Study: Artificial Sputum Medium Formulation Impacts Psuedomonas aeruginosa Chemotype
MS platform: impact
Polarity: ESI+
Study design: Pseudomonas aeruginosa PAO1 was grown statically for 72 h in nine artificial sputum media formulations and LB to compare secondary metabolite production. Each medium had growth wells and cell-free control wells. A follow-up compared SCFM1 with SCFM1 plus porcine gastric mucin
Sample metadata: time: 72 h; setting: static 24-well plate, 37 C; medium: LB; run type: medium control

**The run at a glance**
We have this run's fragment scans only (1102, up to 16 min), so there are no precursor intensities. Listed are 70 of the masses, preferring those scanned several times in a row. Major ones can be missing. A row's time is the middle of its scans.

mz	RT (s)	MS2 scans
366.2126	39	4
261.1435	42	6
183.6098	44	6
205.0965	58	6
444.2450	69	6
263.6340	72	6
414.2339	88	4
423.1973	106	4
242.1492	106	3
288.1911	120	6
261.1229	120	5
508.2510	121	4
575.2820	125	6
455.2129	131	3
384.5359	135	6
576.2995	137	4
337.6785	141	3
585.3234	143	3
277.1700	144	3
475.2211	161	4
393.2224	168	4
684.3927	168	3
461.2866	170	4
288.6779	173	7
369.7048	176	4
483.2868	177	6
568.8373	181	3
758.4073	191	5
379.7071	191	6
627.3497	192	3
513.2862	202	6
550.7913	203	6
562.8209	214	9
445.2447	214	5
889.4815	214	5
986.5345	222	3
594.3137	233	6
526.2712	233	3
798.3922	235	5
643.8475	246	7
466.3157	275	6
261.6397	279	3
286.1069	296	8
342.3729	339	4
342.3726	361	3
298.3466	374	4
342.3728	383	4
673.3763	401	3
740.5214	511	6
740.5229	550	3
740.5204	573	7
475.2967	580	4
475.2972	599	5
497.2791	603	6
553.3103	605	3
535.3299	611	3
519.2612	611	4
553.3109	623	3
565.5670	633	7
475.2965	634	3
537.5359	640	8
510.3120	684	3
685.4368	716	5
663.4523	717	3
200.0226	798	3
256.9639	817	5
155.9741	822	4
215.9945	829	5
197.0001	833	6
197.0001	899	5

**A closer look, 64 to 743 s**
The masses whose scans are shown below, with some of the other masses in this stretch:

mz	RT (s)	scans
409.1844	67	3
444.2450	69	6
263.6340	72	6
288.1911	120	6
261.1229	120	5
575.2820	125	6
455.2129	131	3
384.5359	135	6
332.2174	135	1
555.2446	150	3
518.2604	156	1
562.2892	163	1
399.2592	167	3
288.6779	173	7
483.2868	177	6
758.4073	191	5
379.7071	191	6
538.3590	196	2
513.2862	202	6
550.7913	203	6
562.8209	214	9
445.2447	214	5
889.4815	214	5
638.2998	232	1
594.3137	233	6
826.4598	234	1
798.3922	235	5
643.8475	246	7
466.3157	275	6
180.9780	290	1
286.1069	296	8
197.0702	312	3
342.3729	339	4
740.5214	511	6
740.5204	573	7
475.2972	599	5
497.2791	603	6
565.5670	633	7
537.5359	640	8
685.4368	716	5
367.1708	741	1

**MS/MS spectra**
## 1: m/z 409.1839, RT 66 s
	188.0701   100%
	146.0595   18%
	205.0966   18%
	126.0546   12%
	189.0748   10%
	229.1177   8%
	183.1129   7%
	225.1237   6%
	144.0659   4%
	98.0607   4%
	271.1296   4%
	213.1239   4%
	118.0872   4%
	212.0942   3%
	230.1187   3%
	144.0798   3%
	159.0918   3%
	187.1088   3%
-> C11H12N2O2, [2M+H]+: Tryptophan or an isomer (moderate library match). NC(Cc1c[nH]c2ccccc12)C(=O)O. Class: Indoles and derivatives.
Annotated peaks:
  205.0966: C11H13N2O2+
  188.0701: C11H10NO2+
  159.0918: C10H11N2+
  146.0595: C9H8NO+
  144.0798: C10H10N+

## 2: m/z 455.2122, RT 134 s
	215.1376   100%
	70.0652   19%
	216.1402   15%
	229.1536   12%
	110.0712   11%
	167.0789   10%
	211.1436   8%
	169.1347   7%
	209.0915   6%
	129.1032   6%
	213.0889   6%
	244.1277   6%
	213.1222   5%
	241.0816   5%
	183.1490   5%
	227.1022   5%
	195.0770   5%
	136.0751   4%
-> C20H31N4O8+; most likely C20H30N4O8 as [M+H]+. No structure assigned. (p = 0.90). Likely class: Polypeptides. A better scan would help confirm this.
Annotated peaks:
  244.1277: C10H18N3O4+
  241.0816: C10H13N2O5+
  229.1536: C11H21N2O3+
  227.1022: C10H15N2O4+
  215.1376: C10H19N2O3+
  213.1222: C10H17N2O3+
  211.1436: C11H19N2O2+
  209.0915: C10H13N2O3+
  195.0770: C9H11N2O3+
  183.1490: C10H19N2O+
  136.0751: C8H10NO+
  110.0712: C5H8N3+
  70.0652: C4H8N+
Structure candidates for C20H30N4O8 [M+H]+, most likely first:
  CC(C)C(NC(=O)C1CCCN1C(=O)C(CCC(=O)O)NC(=O)C1CCC(=O)N1)C(=O)O (in silico) 0.18
  something else 0.82

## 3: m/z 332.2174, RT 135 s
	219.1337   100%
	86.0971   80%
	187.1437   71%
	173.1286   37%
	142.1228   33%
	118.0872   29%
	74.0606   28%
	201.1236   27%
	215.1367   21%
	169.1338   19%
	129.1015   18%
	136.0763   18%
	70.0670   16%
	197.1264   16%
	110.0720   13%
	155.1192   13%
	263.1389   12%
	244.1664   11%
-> C15H30N3O5+; most likely C15H29N3O5 as [M+H]+. No structure assigned. (p = 0.95).
Annotated peaks:
  219.1337: C9H19N2O4+
  201.1236: C9H17N2O3+
  187.1437: C9H19N2O2+
  173.1286: C8H17N2O2+
  169.1338: C9H17N2O+
  142.1228: C8H16NO+
  136.0763: C8H10NO+
  129.1015: C6H13N2O+
  110.0720: C5H8N3+
  86.0971: C5H12N+
  74.0606: C3H8NO+
Structure candidates for C15H29N3O5 [M+H]+, most likely first:
  Leu-Thr-Val, CC(C)CC(N)C(=O)NC(C(=O)NC(C(=O)O)C(C)C)C(C)O 0.07
  Ile-Thr-Val, CCC(C)C(N)C(=O)NC(C(=O)NC(C(=O)O)C(C)C)C(C)O 0.05
  something else 0.88

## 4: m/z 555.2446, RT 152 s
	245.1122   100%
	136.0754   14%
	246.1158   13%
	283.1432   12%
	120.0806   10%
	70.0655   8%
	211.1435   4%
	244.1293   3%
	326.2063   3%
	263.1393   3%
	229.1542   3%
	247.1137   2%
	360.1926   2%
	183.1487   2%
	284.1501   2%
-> Composition C28H35N4O8+; not identified further. (p = 1.00). Likely class: Polypeptides.
Annotated peaks:
  283.1432: C17H19N2O2+
  245.1122: C10H17N2O5+
  136.0754: C8H10NO+
  120.0806: C8H10N+
  70.0655: C4H8N+

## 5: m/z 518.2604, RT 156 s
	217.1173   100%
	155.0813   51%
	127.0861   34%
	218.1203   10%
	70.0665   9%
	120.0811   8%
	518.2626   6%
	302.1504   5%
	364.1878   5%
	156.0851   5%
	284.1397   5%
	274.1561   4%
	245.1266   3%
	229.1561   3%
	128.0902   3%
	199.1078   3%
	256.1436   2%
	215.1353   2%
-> C25H36N5O7+; most likely C25H35N5O7 as [M+H]+. No structure assigned. (p = 0.99). Likely class: Polypeptides.
Annotated peaks:
  518.2626: C25H36N5O7+ (precursor)
  302.1504: C16H20N3O3+
  284.1397: C16H18N3O2+
  217.1173: C9H17N2O4+
  155.0813: C7H11N2O2+
  127.0861: C6H11N2O+
  120.0811: C8H10N+
Structure candidates for C25H35N5O7 [M+H]+, most likely first:
  CC(O)C(NC(=O)C1CCCN1C(=O)C(Cc1ccccc1)NC(=O)C1CCCN1C(=O)CN)C(=O)O (in silico) 0.19
  CC(O)C(NC(=O)C(Cc1ccccc1)NC(=O)C1CCCN1C(=O)CN)C(=O)N1CCCC1C(=O)O (in silico) 0.03
  something else 0.78

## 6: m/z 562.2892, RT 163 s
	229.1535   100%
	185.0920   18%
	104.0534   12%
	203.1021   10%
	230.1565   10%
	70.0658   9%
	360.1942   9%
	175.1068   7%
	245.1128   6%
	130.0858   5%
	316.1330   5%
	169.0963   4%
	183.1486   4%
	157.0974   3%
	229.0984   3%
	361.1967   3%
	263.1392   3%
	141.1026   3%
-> C24H44N5O8S+; most likely C24H43N5O8S as [M+H]+. No structure assigned. (p = 0.89).
Annotated peaks:
  360.1942: C16H30N3O4S+
  316.1330: C13H22N3O4S+
  245.1128: C10H17N2O5+
  229.1535: C11H21N2O3+
  203.1021: C8H15N2O4+
  185.0920: C8H13N2O3+
  183.1486: C10H19N2O+
  175.1068: C7H15N2O3+
  169.0963: C8H13N2O2+
  130.0858: C6H12NO2+
  104.0534: C4H10NS+
  70.0658: C4H8N+

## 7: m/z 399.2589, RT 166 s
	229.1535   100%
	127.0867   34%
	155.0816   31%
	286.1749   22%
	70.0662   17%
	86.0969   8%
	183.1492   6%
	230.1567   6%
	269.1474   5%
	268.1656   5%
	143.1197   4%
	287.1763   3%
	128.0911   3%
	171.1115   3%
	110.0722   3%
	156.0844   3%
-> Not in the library, but it fragments like diprotin A (CCC(C)C(N)C(=O)N1CCCC1C(=O)NC(C(=O)O)C(C)CC) offset by +57.0215 = +C2H3NO. Ion C19H35N4O5+, neutral C19H34N4O5. The scaffold is a hypothesis.
Annotated peaks:
  286.1749: C13H24N3O4+
  268.1656: C13H22N3O3+
  229.1535: C11H21N2O3+
  183.1492: C10H19N2O+
  155.0816: C7H11N2O2+
  127.0867: C6H11N2O+
  86.0969: C5H12N+

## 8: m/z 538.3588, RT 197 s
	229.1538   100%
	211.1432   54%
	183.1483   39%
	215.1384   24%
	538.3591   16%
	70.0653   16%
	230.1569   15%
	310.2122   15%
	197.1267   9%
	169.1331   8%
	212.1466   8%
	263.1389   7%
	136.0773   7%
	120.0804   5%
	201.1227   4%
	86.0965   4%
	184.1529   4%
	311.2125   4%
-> C27H48N5O6+; most likely C27H47N5O6 as [M+H]+. No structure assigned. (p = 0.98).
Annotated peaks:
  538.3591: C27H48N5O6+ (precursor)
  310.2122: C16H28N3O3+
  263.1389: C14H19N2O3+
  229.1538: C11H21N2O3+
  215.1384: C10H19N2O3+
  211.1432: C11H19N2O2+
  201.1227: C9H17N2O3+
  183.1483: C10H19N2O+
  169.1331: C9H17N2O+
  120.0804: C8H10N+
  86.0965: C5H12N+
  70.0653: C4H8N+

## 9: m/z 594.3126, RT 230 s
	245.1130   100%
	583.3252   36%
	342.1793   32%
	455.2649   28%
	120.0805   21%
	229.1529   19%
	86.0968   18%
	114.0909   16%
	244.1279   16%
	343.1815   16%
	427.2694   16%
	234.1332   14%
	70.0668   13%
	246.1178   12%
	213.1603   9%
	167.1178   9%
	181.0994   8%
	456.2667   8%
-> Small ions: 167.1178 C9H15N2O+, 120.0805 C8H10N+, 86.0968 C5H12N+. Possible markers: 120.0805 (phenylalanine immonium), 86.0968 (leucine or isoleucine immonium). No confident formula. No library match.

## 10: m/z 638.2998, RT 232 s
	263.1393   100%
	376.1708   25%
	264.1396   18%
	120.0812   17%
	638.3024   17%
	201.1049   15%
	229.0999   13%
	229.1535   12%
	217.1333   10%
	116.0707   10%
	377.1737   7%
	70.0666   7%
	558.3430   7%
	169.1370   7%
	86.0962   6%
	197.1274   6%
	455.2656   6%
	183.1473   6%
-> Best ion formula, uncertain: C33H44N5O6S+. (p = 0.56).
Annotated peaks:
  638.3024: C33H44N5O6S+ (precursor)
  558.3430: C33H44N5O3+
  263.1393: C14H19N2O3+
  229.1535: C11H21N2O3+
  217.1333: C13H17N2O+
  201.1049: C9H17N2OS+
  197.1274: C10H17N2O2+
  120.0812: C8H10N+
  116.0707: C5H10NO2+
  86.0962: C5H12N+
Structure candidates for C33H43N5O6S [M+H]+, most likely first:
  CSCCC(NC(=O)C1CCCN1C(=O)C(N)Cc1ccccc1)C(=O)NC(Cc1ccccc1)C(=O)N1CCCC1C(=O)O (in silico) 0.11
  CSCCC(NC(=O)C(Cc1ccccc1)NC(=O)C1CCCN1)C(=O)N1CCCC1C(=O)NC(Cc1ccccc1)C(=O)O (in silico) 0.03
  something else 0.86

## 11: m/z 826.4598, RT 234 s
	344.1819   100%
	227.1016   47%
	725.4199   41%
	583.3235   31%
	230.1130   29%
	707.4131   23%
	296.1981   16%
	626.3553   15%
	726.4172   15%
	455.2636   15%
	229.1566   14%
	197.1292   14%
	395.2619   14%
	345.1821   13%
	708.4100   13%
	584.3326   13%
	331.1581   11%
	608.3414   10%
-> No confident formula. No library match.

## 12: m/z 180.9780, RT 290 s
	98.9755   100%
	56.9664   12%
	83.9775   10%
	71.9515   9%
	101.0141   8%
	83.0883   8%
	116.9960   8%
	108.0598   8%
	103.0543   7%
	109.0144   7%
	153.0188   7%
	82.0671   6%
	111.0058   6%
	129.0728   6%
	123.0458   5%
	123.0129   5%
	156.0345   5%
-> Reads as inorganic or metal-containing ion. A better scan would help confirm this. (p = 0.78)

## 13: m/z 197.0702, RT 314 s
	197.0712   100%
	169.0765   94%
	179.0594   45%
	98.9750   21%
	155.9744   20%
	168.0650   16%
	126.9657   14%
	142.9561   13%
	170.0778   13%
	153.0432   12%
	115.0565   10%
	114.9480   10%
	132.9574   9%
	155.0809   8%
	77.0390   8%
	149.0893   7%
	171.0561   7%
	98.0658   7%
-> C12H9N2O+; most likely C12H8N2O as [M+H]+. No structure assigned. (p = 0.93).
Annotated peaks:
  197.0712: C12H9N2O+ (precursor)
  179.0594: C12H7N2+
  169.0765: C11H9N2+
  77.0390: C6H5+

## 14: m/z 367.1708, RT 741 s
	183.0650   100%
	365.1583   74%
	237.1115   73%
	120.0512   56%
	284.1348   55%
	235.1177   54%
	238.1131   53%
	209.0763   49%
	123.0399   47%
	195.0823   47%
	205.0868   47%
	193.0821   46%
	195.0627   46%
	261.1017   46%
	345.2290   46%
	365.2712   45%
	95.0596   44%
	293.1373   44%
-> Best ion formula, uncertain: C17H28NaO7+. The call may need more than this one scan.

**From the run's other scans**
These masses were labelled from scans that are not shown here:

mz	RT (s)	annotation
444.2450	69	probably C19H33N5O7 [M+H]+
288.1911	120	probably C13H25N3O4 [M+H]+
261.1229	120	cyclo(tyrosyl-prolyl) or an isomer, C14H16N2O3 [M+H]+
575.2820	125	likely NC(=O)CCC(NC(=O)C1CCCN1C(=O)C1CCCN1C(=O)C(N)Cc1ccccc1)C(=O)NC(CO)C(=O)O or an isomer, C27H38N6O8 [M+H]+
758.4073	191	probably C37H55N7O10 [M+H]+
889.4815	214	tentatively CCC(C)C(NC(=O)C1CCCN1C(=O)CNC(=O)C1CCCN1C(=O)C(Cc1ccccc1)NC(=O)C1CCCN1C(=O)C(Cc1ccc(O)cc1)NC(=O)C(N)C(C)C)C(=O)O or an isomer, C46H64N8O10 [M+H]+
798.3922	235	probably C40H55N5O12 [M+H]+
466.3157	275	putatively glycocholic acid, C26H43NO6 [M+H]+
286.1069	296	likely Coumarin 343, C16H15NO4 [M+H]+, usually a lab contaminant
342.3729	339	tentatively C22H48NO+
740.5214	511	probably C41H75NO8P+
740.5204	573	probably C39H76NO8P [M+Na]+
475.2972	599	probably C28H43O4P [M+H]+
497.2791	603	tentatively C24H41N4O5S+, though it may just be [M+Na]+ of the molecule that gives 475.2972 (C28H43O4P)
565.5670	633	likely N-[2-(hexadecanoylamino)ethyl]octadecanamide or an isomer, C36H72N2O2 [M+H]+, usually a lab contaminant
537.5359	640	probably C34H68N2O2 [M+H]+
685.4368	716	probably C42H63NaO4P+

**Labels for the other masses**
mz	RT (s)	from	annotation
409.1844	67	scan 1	tentatively Tryptophan or an isomer, C11H12N2O2 [2M+H]+
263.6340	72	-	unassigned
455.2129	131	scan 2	probably C20H30N4O8 [M+H]+
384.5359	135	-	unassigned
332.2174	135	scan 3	probably C15H29N3O5 [M+H]+
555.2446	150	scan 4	C28H35N4O8+
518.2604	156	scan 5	probably C25H35N5O7 [M+H]+
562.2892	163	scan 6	probably C24H43N5O8S [M+H]+
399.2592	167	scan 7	C19H35N4O5+
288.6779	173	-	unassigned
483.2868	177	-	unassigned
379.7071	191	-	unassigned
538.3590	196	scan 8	probably C27H47N5O6 [M+H]+
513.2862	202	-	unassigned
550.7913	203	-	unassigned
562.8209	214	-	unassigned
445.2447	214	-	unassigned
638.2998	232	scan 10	tentatively C33H44N5O6S+
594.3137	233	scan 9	unassigned
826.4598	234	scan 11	unassigned
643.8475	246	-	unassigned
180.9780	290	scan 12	probably an inorganic or metal-containing ion
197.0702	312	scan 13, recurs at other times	probably C12H8N2O [M+H]+ (perhaps background, or a peak's tail)
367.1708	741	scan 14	tentatively C17H28NaO7+